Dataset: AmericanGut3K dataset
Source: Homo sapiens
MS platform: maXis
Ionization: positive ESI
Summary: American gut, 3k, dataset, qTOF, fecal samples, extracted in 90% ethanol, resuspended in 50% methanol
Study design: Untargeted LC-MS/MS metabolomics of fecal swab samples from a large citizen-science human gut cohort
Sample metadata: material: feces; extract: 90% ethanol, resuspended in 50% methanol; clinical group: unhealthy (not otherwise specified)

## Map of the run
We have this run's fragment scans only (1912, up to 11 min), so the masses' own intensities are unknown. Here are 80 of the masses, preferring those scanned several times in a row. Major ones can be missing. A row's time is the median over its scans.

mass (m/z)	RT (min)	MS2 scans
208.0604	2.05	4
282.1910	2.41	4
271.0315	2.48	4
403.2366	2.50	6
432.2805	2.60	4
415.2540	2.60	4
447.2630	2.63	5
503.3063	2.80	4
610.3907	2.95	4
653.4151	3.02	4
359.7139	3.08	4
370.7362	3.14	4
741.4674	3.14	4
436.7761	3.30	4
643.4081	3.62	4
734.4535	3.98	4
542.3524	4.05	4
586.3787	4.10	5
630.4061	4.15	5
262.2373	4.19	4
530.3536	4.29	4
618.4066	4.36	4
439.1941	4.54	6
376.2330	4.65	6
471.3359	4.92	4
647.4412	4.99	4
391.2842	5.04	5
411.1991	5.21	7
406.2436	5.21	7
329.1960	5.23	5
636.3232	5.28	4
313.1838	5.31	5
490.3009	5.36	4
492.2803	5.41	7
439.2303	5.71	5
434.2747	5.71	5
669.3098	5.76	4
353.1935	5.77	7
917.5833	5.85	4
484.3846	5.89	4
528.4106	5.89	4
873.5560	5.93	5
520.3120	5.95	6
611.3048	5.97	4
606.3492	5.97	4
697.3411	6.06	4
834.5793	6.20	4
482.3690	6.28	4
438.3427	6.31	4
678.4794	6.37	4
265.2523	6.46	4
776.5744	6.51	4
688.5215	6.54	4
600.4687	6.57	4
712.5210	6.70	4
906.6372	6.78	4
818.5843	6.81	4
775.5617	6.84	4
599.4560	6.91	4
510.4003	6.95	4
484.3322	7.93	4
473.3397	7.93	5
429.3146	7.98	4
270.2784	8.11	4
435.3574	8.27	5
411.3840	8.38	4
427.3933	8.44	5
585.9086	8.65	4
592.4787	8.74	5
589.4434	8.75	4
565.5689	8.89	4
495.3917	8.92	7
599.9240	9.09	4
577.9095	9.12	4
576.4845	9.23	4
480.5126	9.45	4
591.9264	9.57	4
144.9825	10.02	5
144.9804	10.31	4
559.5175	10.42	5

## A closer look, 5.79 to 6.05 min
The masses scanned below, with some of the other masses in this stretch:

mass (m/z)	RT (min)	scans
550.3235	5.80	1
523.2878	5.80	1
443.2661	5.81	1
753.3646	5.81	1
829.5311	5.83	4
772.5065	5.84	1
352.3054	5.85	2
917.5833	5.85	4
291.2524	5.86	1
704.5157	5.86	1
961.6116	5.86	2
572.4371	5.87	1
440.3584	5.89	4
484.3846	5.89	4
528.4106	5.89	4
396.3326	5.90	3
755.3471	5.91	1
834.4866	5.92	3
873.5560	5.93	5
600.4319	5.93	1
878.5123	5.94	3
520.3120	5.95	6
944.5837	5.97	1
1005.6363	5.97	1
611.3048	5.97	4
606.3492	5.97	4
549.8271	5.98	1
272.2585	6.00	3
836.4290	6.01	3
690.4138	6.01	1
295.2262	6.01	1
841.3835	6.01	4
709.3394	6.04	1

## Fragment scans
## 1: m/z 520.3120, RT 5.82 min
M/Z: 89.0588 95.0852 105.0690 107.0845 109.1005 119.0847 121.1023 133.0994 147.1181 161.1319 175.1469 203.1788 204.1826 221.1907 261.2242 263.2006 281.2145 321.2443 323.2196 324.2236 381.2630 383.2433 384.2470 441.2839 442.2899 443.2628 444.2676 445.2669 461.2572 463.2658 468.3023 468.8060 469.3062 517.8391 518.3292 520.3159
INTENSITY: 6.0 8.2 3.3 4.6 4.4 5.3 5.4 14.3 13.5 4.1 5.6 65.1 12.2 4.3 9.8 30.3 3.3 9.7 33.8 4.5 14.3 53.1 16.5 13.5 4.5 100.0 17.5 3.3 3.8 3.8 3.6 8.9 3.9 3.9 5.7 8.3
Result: Composition C25H46NO10+; not identified further. A better scan would help confirm this.
Assigned peaks:
- 520.3159: C25H46NO10+ (precursor)
- 443.2628: C23H39O8+ (C2H7NO2 lost)
- 441.2839: C24H41O7+ (CH5NO3 lost)
- 383.2433: C21H35O6+ (C4H11NO4 lost)
- 381.2630: C22H37O5+ (C3H9NO5 lost)
- 323.2196: C19H31O4+ (C6H15NO6 lost)
- 263.2006: C17H27O2+
- 221.1907: C15H25O+
- 203.1788: C15H23+
- 175.1469: C13H19+
- 161.1319: C12H17+
- 119.0847: C9H11+
- 109.1005: C8H13+
- 107.0845: C8H11+
- 95.0852: C7H11+
- 89.0588: C4H9O2+

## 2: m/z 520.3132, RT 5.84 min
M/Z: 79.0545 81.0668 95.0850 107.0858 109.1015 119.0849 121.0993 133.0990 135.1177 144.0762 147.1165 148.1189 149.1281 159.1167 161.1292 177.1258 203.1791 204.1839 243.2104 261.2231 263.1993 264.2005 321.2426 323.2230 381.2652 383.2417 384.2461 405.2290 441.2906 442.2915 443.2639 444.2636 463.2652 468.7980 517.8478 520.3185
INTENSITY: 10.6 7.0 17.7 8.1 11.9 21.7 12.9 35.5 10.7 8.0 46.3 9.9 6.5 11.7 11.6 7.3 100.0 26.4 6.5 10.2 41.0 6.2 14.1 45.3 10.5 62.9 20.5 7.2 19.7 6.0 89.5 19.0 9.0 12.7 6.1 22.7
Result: Composition C25H46NO10+; not identified further. A better scan would help confirm this.
Assigned peaks:
- 443.2639: C23H39O8+ (C2H7NO2 lost)
- 383.2417: C21H35O6+ (C4H11NO4 lost)
- 381.2652: C22H37O5+ (C3H9NO5 lost)
- 321.2426: C20H33O3+ (C5H13NO7 lost)
- 263.1993: C17H27O2+
- 243.2104: C18H27+
- 203.1791: C15H23+
- 159.1167: C12H15+
- 147.1165: C11H15+
- 119.0849: C9H11+
- 109.1015: C8H13+
- 107.0858: C8H11+
- 95.0850: C7H11+
- 79.0545: C6H7+

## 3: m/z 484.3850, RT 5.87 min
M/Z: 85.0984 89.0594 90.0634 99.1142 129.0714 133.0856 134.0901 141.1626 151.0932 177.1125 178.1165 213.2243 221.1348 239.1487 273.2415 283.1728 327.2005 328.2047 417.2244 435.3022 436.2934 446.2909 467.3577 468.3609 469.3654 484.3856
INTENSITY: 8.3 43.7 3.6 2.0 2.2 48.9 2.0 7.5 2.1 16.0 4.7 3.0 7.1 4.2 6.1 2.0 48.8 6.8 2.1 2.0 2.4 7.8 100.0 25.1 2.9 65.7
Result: [M+NH4]+ of C24H50O8; a weak lead is CCCCCCCCCCOCCOCCOCCOCCOCCOCCOCCO or something close to it. Likely class: Organooxygen compounds.
Assigned peaks:
- 484.3856: C24H54NO8+ (precursor)
- 467.3577: C24H51O8+ (NH3 lost)
- 327.2005: C14H31O8+ (C10H23N lost)
- 239.1487: C10H23O6+
- 141.1626: C10H21+
- 89.0594: C4H9O2+

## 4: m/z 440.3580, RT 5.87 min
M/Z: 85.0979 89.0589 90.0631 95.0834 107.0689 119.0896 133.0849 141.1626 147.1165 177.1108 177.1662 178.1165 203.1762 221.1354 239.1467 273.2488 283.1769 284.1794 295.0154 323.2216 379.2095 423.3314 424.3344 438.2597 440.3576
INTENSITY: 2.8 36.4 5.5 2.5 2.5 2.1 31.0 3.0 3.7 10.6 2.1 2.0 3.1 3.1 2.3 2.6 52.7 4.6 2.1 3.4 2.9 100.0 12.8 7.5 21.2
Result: C22H50NO7+; most likely C22H46O7 as [M+NH4]+. No structure assigned. Likely class: Organooxygen compounds. A better scan would help confirm this.
Assigned peaks:
- 440.3576: C22H50NO7+ (precursor)
- 423.3314: C22H47O7+ (NH3 lost)
- 89.0589: C4H9O2+
Chance of each structure for C22H46O7 [M+NH4]+:
- 37% CCCCCCCCCCOCCOCCOCCOCCOCCOCCO
- 4% CCCCCCCCC(C)OCCOCCOCCOCCOCCOCCO (in silico)
- 4% CCCCCC(CCC)COCCOCCOCCOCCOCCOCCO
- 55% not listed

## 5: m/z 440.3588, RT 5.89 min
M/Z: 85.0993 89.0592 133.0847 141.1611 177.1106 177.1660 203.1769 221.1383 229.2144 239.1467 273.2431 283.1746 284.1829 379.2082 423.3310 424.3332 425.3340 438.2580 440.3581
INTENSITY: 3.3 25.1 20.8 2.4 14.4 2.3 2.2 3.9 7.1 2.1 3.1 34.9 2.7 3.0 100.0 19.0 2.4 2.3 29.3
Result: [M+NH4]+ of C22H46O7; a weak lead is CCCCCCCCCCOCCOCCOCCOCCOCCOCCO or something close to it. Likely class: Organooxygen compounds.
Assigned peaks:
- 440.3581: C22H50NO7+ (precursor)
- 423.3310: C22H47O7+ (NH3 lost)
- 283.1746: C12H27O7+ (C10H23N lost)
- 229.2144: C14H29O2+
- 89.0592: C4H9O2+

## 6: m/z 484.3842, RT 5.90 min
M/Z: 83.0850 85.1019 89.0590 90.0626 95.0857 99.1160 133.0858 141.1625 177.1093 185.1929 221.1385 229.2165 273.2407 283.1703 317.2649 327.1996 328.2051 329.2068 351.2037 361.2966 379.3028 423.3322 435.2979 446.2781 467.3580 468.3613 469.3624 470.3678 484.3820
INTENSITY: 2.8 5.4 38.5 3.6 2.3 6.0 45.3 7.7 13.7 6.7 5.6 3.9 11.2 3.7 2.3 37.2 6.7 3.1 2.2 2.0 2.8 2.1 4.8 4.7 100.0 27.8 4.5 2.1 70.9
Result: [M+NH4]+ of C24H50O8; a weak lead is CCCCCCCCCCOCCOCCOCCOCCOCCOCCOCCO or something close to it. Likely class: Organooxygen compounds.
Assigned peaks:
- 484.3820: C24H54NO8+ (precursor)
- 467.3580: C24H51O8+ (NH3 lost)
- 327.1996: C14H31O8+ (C10H23N lost)
- 221.1385: C10H21O5+
- 141.1625: C10H21+
- 99.1160: C7H15+
- 89.0590: C4H9O2+
- 85.1019: C6H13+

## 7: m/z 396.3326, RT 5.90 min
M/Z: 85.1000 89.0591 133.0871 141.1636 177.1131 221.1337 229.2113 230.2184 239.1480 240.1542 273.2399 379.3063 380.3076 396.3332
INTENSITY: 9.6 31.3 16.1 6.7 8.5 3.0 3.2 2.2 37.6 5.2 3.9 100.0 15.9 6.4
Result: [M+NH4]+ of C20H42O6; a weak lead is 2-[2-[2-[2-(2-decoxyethoxy)ethoxy]ethoxy]ethoxy]ethanol, CCCCCCCCCCOCCOCCOCCOCCOCCO or something close to it. Likely class: Organooxygen compounds. A better scan would help confirm this.
Assigned peaks:
- 396.3332: C20H46NO6+ (precursor)
- 379.3063: C20H43O6+ (NH3 lost)
- 239.1480: C10H23O6+ (C10H23N lost)
- 141.1636: C10H21+
- 89.0591: C4H9O2+
- 85.1000: C6H13+

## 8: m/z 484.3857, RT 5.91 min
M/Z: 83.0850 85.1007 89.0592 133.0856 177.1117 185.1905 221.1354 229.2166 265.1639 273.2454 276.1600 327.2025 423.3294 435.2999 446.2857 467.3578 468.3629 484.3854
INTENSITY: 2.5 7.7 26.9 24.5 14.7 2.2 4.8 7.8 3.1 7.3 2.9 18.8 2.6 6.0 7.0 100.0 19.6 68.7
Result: [M+NH4]+ of C24H50O8; a weak lead is CCCCCCCCCCOCCOCCOCCOCCOCCOCCOCCO or something close to it. Likely class: Organooxygen compounds.
Assigned peaks:
- 484.3854: C24H54NO8+ (precursor)
- 467.3578: C24H51O8+ (NH3 lost)
- 327.2025: C14H31O8+ (C10H23N lost)
- 229.2166: C14H29O2+
- 89.0592: C4H9O2+
- 85.1007: C6H13+

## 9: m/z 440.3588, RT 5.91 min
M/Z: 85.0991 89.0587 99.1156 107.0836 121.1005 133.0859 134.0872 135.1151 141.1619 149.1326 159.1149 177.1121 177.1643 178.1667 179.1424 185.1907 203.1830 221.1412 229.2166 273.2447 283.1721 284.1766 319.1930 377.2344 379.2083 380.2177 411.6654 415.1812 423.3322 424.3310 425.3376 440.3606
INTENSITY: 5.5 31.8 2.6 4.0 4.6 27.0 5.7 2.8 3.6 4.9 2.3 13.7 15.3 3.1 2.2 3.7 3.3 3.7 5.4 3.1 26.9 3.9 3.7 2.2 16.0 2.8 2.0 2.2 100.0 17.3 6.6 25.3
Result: [M+NH4]+ of C22H46O7; a weak lead is CCCCCCCCCCOCCOCCOCCOCCOCCOCCO or something close to it. Likely class: Organooxygen compounds.
Assigned peaks:
- 440.3606: C22H50NO7+ (precursor)
- 423.3322: C22H47O7+ (NH3 lost)
- 229.2166: C14H29O2+
- 177.1643: C13H21+
- 149.1326: C11H17+
- 121.1005: C9H13+
- 89.0587: C4H9O2+

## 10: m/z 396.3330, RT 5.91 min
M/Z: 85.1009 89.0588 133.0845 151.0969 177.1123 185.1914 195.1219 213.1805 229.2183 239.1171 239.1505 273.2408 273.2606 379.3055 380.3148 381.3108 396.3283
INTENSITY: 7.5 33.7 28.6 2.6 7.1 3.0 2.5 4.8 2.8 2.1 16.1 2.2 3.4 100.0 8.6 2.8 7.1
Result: C20H46NO6+; most likely C20H42O6 as [M+NH4]+. No structure assigned. Likely class: Organooxygen compounds. A better scan would help confirm this.
Assigned peaks:
- 396.3283: C20H46NO6+ (precursor)
- 379.3055: C20H43O6+ (NH3 lost)
- 89.0588: C4H9O2+
- 85.1009: C6H13+
Chance of each structure for C20H42O6 [M+NH4]+:
- 36% 2-[2-[2-[2-(2-decoxyethoxy)ethoxy]ethoxy]ethoxy]ethanol, CCCCCCCCCCOCCOCCOCCOCCOCCO
- 6% CCCCCCC(C)CCOCCOCCOCCOCCOCCO
- 5% CCC(C)CCCCCCOCCOCCOCCOCCOCCO
- 4% CC(C)CCCC(C)CCOCCOCCOCCOCCOCCO
- 49% not listed

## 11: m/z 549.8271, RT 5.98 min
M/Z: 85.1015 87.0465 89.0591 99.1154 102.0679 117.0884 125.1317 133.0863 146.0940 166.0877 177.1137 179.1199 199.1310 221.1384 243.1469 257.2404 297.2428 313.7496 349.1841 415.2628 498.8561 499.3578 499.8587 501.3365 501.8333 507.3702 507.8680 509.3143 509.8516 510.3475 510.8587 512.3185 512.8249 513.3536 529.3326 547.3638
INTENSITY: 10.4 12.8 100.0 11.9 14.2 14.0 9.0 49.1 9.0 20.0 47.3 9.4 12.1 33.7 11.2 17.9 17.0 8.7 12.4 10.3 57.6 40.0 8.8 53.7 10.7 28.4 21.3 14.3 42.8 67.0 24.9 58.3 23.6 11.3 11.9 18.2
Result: By mass alone: 125.1317 C9H17+, 89.0591 C4H9O2+, 85.1015 C6H13+.

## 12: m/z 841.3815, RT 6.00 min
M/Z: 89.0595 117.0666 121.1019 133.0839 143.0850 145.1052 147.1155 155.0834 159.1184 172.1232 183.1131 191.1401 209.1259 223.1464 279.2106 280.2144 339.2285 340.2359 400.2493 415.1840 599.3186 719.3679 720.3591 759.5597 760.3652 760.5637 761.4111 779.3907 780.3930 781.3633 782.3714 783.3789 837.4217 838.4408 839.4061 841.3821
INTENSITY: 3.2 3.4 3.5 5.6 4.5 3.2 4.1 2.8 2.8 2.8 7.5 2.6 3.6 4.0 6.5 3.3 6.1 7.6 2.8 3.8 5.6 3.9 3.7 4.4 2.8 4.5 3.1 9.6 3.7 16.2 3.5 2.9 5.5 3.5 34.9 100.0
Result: Tentative composition C41H54N8NaO10+. A better scan would help confirm this.
Assigned peaks:
- 841.3821: C41H54N8NaO10+ (precursor)
- 781.3633: C39H50N8NaO8+ (C2H4O2 lost)
- 279.2106: C21H27+
- 191.1401: C11H20NaO+
- 147.1155: C11H15+
- 143.0850: C11H11+
- 121.1019: C9H13+

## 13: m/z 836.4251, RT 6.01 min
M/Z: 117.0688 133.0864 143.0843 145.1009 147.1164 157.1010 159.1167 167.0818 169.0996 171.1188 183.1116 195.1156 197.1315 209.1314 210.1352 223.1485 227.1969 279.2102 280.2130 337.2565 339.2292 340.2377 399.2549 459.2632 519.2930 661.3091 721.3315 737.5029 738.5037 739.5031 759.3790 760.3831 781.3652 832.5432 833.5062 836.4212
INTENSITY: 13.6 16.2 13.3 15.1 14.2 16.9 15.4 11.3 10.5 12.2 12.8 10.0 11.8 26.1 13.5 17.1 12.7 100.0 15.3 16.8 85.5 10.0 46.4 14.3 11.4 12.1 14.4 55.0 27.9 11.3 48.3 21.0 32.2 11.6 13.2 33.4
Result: Tentative composition C39H66NO18+. This ion alone may not settle the call.
Assigned peaks:
- 836.4212: C39H66NO18+ (precursor)
- 759.3790: C37H59O16+ (C2H7NO2 lost)
- 721.3315: C36H51NO14+•
- 661.3091: C31H49O15+ (C8H17NO3 lost)
- 519.2930: C29H43O8+
- 459.2632: C26H37NO6+•
- 399.2549: C28H33NO+•
- 340.2377: C23H32O2+•
- 339.2292: C23H31O2+
- 337.2565: C17H37O6+
- 279.2102: C21H27+
- 223.1485: C17H19+
- 209.1314: C16H17+
- 197.1315: C15H17+
- 195.1156: C15H15+
- 159.1167: C12H15+
- 157.1010: C12H13+
- 147.1164: C11H15+
- 145.1009: C11H13+
- 143.0843: C11H11+
- 117.0688: C9H9+

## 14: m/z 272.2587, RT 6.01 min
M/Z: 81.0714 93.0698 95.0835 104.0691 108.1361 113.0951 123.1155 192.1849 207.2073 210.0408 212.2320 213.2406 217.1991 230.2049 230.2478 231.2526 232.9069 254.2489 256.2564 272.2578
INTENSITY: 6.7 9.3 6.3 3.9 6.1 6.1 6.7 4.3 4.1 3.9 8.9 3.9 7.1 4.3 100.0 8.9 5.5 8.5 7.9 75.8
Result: C16H34NO2+; most likely C16H33NO2 as [M+H]+. No structure assigned. A better scan would help confirm this.
Assigned peaks:
- 272.2578: C16H34NO2+ (precursor)
- 254.2489: C16H32NO+ (H2O lost)
- 230.2478: C14H32NO+ (C2H2O lost)
- 123.1155: C9H15+
- 113.0951: C7H13O+ (C9H21NO lost)
- 93.0698: C7H9+
Chance of each structure for C16H33NO2 [M+H]+:
- 18% N-dodecyl-N-(2-hydroxyethyl)acetamide, CCCCCCCCCCCCN(CCO)C(C)=O
- 82% not listed

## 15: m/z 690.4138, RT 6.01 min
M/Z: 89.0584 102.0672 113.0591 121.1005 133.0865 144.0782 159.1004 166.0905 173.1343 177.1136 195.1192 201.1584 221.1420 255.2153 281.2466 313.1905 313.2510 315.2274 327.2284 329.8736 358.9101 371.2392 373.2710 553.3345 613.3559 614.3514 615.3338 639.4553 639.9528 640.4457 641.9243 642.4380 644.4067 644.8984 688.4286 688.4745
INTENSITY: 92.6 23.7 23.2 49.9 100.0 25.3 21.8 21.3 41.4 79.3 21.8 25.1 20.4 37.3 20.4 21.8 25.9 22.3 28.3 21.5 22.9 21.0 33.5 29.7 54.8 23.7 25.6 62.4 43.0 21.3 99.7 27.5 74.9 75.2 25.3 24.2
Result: Mass differences fit CH2O2 to 644.4067. By mass alone: 121.1005 C9H13+.

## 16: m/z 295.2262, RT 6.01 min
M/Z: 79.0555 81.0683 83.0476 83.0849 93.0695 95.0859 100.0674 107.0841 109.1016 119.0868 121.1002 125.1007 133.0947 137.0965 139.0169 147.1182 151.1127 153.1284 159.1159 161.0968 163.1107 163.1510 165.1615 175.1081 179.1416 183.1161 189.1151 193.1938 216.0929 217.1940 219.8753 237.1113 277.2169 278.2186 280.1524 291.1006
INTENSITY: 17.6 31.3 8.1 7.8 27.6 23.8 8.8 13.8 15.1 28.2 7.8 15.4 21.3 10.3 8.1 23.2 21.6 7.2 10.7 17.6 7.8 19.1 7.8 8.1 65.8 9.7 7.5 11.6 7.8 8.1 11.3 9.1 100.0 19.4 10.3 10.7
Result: Composition C18H31O3+; not identified further. A better scan would help confirm this.
Assigned peaks:
- 277.2169: C18H29O2+ (H2O lost)
- 217.1940: C16H25+ (C2H6O3 lost)
- 193.1938: C14H25+ (C4H6O3 lost)
- 179.1416: C12H19O+ (C6H12O2 lost)
- 163.1107: C11H15O+ (C7H16O2 lost)
- 161.0968: C11H13O+
- 159.1159: C12H15+
- 137.0965: C9H13O+ (C9H18O2 lost)
- 121.1002: C9H13+ (C9H18O3 lost)
- 109.1016: C8H13+ (C10H18O3 lost)
- 95.0859: C7H11+
- 93.0695: C7H9+
- 83.0849: C6H11+

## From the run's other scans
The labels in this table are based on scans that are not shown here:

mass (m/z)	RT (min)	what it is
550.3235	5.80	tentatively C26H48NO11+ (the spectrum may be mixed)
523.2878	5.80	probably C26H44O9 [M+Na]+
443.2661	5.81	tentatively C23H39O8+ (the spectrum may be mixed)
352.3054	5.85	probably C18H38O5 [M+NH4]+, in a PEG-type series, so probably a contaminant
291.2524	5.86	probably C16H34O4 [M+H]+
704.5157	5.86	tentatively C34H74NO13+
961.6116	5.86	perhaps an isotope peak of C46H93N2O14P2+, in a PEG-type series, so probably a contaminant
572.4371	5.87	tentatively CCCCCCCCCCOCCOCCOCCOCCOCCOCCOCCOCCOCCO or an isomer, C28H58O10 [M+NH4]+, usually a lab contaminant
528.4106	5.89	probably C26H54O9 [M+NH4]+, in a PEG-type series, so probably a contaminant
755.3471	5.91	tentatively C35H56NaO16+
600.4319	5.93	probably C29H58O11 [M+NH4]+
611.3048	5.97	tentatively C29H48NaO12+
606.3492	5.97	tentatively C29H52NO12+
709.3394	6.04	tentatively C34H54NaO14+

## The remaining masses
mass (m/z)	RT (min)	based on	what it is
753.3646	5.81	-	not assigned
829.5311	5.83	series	probably a PEG-type polymer or detergent, in a series with steps of C2H4O
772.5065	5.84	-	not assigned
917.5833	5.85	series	probably a PEG-type polymer or detergent, in a series with steps of C2H4O
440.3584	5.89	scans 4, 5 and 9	tentatively CCCCCCCCCCOCCOCCOCCOCCOCCOCCO or an isomer, C22H46O7 [M+NH4]+, usually a lab contaminant
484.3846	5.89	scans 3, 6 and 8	tentatively CCCCCCCCCCOCCOCCOCCOCCOCCOCCOCCO or an isomer, C24H50O8 [M+NH4]+, usually a lab contaminant
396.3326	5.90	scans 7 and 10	tentatively 2-[2-[2-[2-(2-decoxyethoxy)ethoxy]ethoxy]ethoxy]ethanol or an isomer, C20H42O6 [M+NH4]+, usually a lab contaminant
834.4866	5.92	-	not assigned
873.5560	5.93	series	probably a PEG-type polymer or detergent, in a series with steps of C2H4O
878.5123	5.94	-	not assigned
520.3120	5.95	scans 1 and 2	probably C25H46NO10+
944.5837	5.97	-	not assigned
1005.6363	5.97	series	probably a PEG-type polymer or detergent, in a series with steps of C2H4O
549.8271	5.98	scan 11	not assigned
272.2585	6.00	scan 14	probably C16H33NO2 [M+H]+
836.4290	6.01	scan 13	tentatively C39H66NO18+
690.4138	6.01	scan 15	not assigned
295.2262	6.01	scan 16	probably C18H31O3+
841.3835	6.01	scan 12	tentatively C41H54N8NaO10+